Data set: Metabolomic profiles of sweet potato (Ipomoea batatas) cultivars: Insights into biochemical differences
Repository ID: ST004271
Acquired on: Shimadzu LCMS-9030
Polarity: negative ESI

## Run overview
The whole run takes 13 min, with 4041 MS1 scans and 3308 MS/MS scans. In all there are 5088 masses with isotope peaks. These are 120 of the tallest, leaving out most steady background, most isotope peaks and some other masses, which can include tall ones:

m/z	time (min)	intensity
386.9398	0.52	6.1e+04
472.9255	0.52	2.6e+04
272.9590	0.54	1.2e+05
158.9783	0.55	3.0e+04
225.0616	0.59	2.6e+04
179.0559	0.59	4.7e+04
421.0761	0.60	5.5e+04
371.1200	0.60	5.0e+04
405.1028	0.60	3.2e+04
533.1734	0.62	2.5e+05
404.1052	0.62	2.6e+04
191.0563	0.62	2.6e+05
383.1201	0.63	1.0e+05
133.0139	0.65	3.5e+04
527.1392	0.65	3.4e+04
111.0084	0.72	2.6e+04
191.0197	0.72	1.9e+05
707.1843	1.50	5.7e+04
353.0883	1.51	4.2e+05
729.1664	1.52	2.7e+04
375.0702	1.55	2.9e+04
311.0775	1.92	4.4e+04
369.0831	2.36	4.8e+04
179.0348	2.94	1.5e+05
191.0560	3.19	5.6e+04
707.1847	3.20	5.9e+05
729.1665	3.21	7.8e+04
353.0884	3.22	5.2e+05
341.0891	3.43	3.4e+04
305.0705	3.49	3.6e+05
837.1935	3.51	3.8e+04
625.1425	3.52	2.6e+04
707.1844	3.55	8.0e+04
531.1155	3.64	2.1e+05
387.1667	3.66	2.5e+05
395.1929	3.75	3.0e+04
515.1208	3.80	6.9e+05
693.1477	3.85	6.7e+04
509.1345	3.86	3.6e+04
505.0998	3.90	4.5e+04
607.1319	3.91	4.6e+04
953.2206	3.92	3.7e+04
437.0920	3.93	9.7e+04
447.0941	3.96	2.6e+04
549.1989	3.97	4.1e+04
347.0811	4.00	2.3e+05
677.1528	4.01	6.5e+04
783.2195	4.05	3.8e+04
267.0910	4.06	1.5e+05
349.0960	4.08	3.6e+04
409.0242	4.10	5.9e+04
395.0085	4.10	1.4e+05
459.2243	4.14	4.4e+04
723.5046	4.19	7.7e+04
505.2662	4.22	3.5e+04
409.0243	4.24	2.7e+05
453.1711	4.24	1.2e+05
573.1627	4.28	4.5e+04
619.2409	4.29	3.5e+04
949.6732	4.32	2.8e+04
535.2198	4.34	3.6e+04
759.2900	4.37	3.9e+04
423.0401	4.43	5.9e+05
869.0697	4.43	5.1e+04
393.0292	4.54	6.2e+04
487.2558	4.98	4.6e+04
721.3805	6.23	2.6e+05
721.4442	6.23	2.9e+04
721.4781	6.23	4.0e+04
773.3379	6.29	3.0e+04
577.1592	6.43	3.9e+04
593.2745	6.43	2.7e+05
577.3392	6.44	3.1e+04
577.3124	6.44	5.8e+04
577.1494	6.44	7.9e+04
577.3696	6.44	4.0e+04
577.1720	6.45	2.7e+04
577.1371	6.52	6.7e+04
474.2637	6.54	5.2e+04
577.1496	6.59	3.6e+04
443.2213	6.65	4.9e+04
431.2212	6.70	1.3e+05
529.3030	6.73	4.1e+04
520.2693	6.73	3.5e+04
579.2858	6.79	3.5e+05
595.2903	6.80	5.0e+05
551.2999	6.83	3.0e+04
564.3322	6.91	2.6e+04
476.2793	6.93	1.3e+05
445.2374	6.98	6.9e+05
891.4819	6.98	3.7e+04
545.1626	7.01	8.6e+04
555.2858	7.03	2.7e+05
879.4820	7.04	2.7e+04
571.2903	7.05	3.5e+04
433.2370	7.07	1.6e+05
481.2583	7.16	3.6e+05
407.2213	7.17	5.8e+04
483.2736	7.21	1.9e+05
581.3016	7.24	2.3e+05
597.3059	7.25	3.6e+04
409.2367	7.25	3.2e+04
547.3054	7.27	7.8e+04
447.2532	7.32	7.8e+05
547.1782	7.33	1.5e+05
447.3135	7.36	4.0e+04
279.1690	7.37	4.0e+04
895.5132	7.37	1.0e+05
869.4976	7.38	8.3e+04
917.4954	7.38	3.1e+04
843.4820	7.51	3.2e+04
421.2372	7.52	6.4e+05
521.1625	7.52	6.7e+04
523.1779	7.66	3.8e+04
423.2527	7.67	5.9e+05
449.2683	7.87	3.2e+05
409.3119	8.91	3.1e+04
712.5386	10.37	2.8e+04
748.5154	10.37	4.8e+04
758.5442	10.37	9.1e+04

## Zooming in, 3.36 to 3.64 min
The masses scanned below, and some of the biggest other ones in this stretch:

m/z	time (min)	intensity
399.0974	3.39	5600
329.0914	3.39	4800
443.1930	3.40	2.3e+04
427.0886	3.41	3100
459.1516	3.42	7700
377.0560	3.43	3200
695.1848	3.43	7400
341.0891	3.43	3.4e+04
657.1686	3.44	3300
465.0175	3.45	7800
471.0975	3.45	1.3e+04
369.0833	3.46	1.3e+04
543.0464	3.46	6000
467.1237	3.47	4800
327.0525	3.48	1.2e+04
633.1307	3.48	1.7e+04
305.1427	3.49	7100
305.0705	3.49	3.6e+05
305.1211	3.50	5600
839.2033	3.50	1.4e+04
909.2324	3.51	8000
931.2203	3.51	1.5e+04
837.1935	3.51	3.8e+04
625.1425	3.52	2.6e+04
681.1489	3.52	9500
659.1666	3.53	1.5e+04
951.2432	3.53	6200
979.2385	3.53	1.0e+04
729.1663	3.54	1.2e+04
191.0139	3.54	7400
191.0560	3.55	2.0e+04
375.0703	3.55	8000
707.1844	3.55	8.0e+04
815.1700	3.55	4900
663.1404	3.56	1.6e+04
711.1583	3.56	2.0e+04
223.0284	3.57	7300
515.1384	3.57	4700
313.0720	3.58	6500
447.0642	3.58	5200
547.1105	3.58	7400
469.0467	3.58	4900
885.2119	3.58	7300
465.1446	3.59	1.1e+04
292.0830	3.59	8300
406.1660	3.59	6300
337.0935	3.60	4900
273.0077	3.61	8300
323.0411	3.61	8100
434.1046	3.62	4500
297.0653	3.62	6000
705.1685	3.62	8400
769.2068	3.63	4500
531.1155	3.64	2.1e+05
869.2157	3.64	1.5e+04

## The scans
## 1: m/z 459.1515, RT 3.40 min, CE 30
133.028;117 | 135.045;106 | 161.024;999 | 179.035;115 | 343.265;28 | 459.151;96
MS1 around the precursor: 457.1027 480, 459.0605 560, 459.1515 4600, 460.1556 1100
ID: [M-H]- of C20H28O12; a weak lead is CC(O)(CO)C(O)COC1OC(COC(=O)C=Cc2ccc(O)c(O)c2)C(O)C(O)C1O or something close to it. Confidence 0.51. Class: Fatty Acyls.
Peaks:
  459.151 C20H27O12- (precursor)
  179.035 C9H7O4-
  161.024 C9H5O3-
  135.045 C8H7O2-
  133.028 C8H5O2-

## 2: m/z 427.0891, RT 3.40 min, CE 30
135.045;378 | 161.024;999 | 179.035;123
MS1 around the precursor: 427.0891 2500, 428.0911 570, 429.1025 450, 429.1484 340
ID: Composition C18H19O12-; not identified further. Confidence 0.99.
Peaks:
  179.035 C9H7O4-
  161.024 C9H5O3-
  135.045 C8H7O2-

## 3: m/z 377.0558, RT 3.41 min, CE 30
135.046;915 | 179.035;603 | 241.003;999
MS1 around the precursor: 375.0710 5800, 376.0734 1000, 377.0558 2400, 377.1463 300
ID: Composition C14H17O10S-; not identified further. Confidence 0.98. Class: Organooxygen compounds.
Peaks:
  241.003 C6H9O8S-
  179.035 C9H7O4-
  135.046 C8H7O2-

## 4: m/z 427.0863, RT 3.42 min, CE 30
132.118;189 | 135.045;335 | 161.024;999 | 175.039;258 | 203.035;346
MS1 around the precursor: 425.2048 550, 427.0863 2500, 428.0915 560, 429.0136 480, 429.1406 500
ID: No confident formula. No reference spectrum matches.

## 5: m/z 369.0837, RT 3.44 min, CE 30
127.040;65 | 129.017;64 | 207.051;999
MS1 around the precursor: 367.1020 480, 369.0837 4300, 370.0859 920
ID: Ion C16H17O10-, likely [M-H]- of C16H18O10; structure open. Confidence 1.00.
Ranked candidates for C16H18O10 [M-H]-:
  O=C(C=Cc1ccc(O)c(O)c1)OC1CC(O)(C(=O)O)C(O)C(O)C1O 0.12
  O=C(C=Cc1ccc(O)c(O)c1)OC1C(O)C(O)CC(O)(C(=O)O)C1O (in silico) 0.06
  something else 0.82
Peaks:
  207.051 C7H11O7-
  127.040 C6H7O3-

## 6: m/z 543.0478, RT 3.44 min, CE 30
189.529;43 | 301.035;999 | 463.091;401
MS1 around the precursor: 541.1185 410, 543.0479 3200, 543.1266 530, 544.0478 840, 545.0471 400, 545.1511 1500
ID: Ion C21H19O15S-, likely [M-H]- of C21H20O15S; structure open. Confidence 0.99. Class: Flavonoids.
Peaks:
  301.035 C15H9O7-

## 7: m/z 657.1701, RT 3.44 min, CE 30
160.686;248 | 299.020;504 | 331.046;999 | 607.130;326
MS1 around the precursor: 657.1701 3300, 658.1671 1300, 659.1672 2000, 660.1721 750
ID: Ion C28H33O18-, likely [M+HCOO]- of C27H32O16; structure open. This ion alone may not settle the call. Confidence 0.79.
Peaks:
  607.130 C27H27O16-
  331.046 C16H11O8-

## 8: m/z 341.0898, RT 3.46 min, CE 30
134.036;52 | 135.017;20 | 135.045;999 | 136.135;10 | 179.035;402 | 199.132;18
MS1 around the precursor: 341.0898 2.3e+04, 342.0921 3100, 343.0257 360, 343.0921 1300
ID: Ion C15H17O9-, likely [M-H]- of C15H18O9; structure open. Confidence 0.99.
Ranked candidates for C15H18O9 [M-H]-:
  Glucocaffeic acid, O=C(O)C=Cc1ccc(OC2OC(CO)C(O)C(O)C2O)c(O)c1 0.10
  Caffeic acid hexoside, O=C(C=Cc1ccc(O)c(O)c1)OC1OC(CO)C(O)C(O)C1O 0.10
  Caffeic acid 3-glucoside, O=C(O)C=Cc1ccc(O)c(OC2OC(CO)C(O)C(O)C2O)c1 0.06
  something else 0.74
Peaks:
  179.035 C9H7O4-
  135.045 C8H7O2-

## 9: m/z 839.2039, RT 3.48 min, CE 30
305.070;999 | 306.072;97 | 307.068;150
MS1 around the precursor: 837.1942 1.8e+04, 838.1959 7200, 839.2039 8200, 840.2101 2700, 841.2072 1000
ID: Tentative composition C34H44ClO22-. This ion alone may not settle the call.

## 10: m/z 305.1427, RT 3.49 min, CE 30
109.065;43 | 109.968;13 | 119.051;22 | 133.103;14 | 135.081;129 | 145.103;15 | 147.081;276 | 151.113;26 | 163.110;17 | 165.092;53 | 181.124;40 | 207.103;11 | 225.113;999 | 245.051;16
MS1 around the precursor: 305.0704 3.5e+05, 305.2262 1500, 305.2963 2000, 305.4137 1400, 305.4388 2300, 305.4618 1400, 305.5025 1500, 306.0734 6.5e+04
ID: Small ions: 135.081 C9H11O-. Formula candidates: C14H25O5S- 0.14. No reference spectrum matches. The spectrum may be mixed.

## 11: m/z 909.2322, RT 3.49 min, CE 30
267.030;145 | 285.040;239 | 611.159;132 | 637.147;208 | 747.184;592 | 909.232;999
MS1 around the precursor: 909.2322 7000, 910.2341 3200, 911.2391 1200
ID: Tentative composition C40H45O24-. This scan alone may not settle the call.

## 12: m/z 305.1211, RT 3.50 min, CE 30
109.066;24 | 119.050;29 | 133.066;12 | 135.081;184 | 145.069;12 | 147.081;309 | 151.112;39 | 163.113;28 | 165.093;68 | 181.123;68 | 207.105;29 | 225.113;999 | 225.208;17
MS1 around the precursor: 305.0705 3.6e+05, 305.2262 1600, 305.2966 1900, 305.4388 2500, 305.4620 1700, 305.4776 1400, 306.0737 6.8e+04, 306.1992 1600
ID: Small ions: 147.081 C10H11O-, 135.081 C9H11O-. No confident formula. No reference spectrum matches. The spectrum may be mixed.

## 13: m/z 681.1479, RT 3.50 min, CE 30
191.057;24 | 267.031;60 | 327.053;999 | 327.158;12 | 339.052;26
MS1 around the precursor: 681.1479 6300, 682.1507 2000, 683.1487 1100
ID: Tentative composition C33H29O16-. This scan alone may not settle the call.

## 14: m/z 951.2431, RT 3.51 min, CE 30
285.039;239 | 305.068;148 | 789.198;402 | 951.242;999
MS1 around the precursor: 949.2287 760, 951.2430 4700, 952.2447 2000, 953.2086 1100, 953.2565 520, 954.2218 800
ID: Tentative composition C42H47O25-. This scan alone may not settle the call.

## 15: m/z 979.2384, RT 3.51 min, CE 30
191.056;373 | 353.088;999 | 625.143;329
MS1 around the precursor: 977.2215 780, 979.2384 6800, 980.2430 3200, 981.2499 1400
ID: Tentative composition C43H47O26-. Confidence 0.64.
Peaks:
  353.088 C16H17O9-
  191.056 C7H11O6-

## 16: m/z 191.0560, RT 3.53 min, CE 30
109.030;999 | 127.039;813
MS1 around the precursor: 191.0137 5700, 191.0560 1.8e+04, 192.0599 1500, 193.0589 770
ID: Appears at about the same time as scan 15, whose fragments include this mass, so it may be a piece formed before the scan. Going by this scan only: Tentative composition C7H11O6-. May be an in-source fragment. Confidence 0.86.
Peaks:
  109.030 C6H5O2-

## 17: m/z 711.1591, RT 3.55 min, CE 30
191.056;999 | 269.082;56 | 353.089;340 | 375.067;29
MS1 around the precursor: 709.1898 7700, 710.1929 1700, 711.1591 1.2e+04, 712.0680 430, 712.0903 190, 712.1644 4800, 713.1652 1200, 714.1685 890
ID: Ion C34H31O17-, likely [M-H]- of C34H32O17; structure open. Confidence 0.71.
Peaks:
  269.082 C16H13O4-
  191.056 C7H11O6-

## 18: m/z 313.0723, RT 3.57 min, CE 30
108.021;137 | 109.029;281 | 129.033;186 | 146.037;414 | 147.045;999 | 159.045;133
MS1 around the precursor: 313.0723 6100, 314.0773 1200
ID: Composition C17H13O6-; not identified further. Confidence 1.00.
Peaks:
  159.045 C10H7O2-
  147.045 C9H7O2-
  146.037 C9H6O2-•
  109.029 C6H5O2-
  108.021 C6H4O2-•

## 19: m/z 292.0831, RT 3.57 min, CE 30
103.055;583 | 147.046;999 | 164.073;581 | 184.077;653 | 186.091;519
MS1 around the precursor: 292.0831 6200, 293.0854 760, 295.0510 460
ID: Ion C14H14NO6-, likely [M-H]- of C14H15NO6; structure open. Confidence 0.98. Class: Carboxylic acids and derivatives.
Ranked candidates for C14H15NO6 [M-H]-:
  O=C(CCC(=O)C(=O)O)NC(Cc1ccccc1)C(=O)O (in silico) 0.19
  O=C(O)CCC(=O)C(=O)NC(Cc1ccccc1)C(=O)O (in silico) 0.04
  something else 0.77
Peaks:
  186.091 C12H12NO-
  184.077 C12H10NO-
  147.046 C9H7O2-
  103.055 C8H7-

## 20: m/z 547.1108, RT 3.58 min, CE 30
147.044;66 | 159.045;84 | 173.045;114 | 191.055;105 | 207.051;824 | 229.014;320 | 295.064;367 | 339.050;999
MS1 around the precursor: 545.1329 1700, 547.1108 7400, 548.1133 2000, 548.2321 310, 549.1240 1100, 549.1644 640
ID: Composition C25H23O14-; not identified further. Confidence 0.94.
Peaks:
  339.050 C18H11O7-
  207.051 C7H11O7-
  173.045 C7H9O5-
  159.045 C10H7O2-
  147.044 C9H7O2-

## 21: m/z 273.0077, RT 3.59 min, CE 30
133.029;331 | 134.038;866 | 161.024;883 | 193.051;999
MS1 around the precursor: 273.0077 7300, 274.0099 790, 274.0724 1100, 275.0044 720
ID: [M-H]- of C10H10O7S; a weak lead is methyl 3-(4-hydroxy-3-sulfooxyphenyl)prop-2-enoate, COC(=O)C=Cc1ccc(O)c(OS(=O)(=O)O)c1 or something close to it. Confidence 0.51. Class: Cinnamic acids and derivatives.
Ranked candidates for C10H10O7S [M-H]-:
  methyl 3-(4-hydroxy-3-sulfooxyphenyl)prop-2-enoate, COC(=O)C=Cc1ccc(O)c(OS(=O)(=O)O)c1 0.08
  methyl 3-(3-hydroxy-4-sulfooxyphenyl)prop-2-enoate, COC(=O)C=Cc1ccc(OS(=O)(=O)O)c(O)c1 0.06
  something else 0.86
Peaks:
  193.051 C10H9O4- loss of SO3
  161.024 C9H5O3-
  134.038 C8H6O2-•
  133.029 C8H5O2-

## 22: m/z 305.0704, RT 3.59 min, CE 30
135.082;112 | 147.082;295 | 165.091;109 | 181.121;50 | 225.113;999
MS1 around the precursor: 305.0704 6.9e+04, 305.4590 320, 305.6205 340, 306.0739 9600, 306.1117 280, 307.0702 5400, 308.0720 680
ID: Precursor loses SO3 to 225.113. Formula candidates: C12H17O7S- 0.71. If right, neutral C12H18O7S, [M-H]-. Assuming C12H17O7S-: fragments: 225.113 C12H17O4-, 165.091 C10H13O2-, 147.082 C10H11O-, 135.082 C9H11O-. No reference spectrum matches.

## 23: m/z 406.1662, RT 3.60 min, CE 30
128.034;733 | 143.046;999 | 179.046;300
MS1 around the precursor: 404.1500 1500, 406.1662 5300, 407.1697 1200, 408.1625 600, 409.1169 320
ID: [M-H]- of C16H29N3O7S; a weak lead is CCCCCC(O)SCC(NC(=O)CCC(N)C(=O)O)C(=O)NCC(=O)O or something close to it. Confidence 0.51. Class: Carboxylic acids and derivatives.
Peaks:
  179.046 C8H7N2O3-
  143.046 C5H7N2O3-

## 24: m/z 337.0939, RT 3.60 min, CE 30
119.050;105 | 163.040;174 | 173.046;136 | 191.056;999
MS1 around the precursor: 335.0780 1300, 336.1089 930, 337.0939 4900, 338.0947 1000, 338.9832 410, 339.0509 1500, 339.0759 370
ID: Tentatively O=C(C=Cc1ccc(O)cc1)OC1CC(O)(C(=O)O)CC(O)C1O (C16H18O8, [M-H]-). Confidence 0.58. Class: Organooxygen compounds.
Ranked candidates for C16H18O8 [M-H]-:
  O=C(C=Cc1ccc(O)cc1)OC1CC(O)(C(=O)O)CC(O)C1O 0.58
  O=C(C=Cc1ccc(O)cc1)OC1(C(=O)O)CC(O)C(O)C(O)C1 0.08
  4-P-Coumaroylquinic acid, O=C(C=Cc1ccc(O)cc1)OC1C(O)CC(O)(C(=O)O)CC1O 0.03
  something else 0.31
Peaks:
  191.056 C7H11O6-
  173.046 C7H9O5-
  163.040 C9H7O3-
  119.050 C8H7O-

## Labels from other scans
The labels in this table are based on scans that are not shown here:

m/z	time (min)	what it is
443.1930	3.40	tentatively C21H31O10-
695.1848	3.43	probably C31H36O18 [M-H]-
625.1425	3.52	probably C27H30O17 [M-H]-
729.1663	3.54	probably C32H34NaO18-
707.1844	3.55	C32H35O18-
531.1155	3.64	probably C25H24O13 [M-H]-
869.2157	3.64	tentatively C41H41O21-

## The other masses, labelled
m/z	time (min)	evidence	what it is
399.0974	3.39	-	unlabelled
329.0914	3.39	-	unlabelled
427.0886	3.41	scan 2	C18H19O12-
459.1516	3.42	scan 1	tentatively CC(O)(CO)C(O)COC1OC(COC(=O)C=Cc2ccc(O)c(O)c2)C(O)C(O)C1O or an isomer, C20H28O12 [M-H]-
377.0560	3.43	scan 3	C14H17O10S-
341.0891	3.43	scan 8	probably C15H18O9 [M-H]-
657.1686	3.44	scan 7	probably C27H32O16 [M+HCOO]-
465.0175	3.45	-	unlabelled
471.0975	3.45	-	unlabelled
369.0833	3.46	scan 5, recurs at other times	probably C16H18O10 [M-H]- (perhaps background, or a peak's tail)
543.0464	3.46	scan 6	probably C21H20O15S [M-H]-
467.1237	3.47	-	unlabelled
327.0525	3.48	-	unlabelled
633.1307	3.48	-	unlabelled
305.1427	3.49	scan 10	unlabelled
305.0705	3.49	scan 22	unlabelled
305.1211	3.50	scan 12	unlabelled
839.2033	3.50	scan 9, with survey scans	probably an isotope peak of 837.1935, and not the ion that its scan alone suggests
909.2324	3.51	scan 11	tentatively C40H45O24-
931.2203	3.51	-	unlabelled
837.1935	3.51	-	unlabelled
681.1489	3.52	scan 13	tentatively C33H29O16-
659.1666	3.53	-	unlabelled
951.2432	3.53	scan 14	tentatively C42H47O25-
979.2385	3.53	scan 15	tentatively C43H47O26-
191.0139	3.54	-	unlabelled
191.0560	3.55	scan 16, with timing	C7H11O6-, probably an in-source fragment of the molecule that gives 711.1583 (C34H32O17)
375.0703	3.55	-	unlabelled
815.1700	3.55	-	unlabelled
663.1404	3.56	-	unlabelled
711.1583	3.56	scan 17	probably C34H32O17 [M-H]-
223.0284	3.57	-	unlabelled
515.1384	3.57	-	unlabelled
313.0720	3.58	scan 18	C17H13O6-
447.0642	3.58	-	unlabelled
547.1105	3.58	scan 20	C25H23O14-
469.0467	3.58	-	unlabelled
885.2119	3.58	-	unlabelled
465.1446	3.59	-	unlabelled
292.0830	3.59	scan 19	probably C14H15NO6 [M-H]-
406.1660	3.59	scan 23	tentatively CCCCCC(O)SCC(NC(=O)CCC(N)C(=O)O)C(=O)NCC(=O)O or an isomer, C16H29N3O7S [M-H]-
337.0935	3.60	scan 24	tentatively O=C(C=Cc1ccc(O)cc1)OC1CC(O)(C(=O)O)CC(O)C1O, C16H18O8 [M-H]-
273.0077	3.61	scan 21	tentatively methyl 3-(4-hydroxy-3-sulfooxyphenyl)prop-2-enoate or an isomer, C10H10O7S [M-H]-
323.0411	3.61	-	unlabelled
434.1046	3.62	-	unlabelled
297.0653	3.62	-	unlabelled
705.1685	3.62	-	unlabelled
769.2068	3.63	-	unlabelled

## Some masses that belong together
- At 3.56 min, 2 masses probably come from one molecule, C34H32O17: 711.1583 [M-H]- and 191.0560 fragment.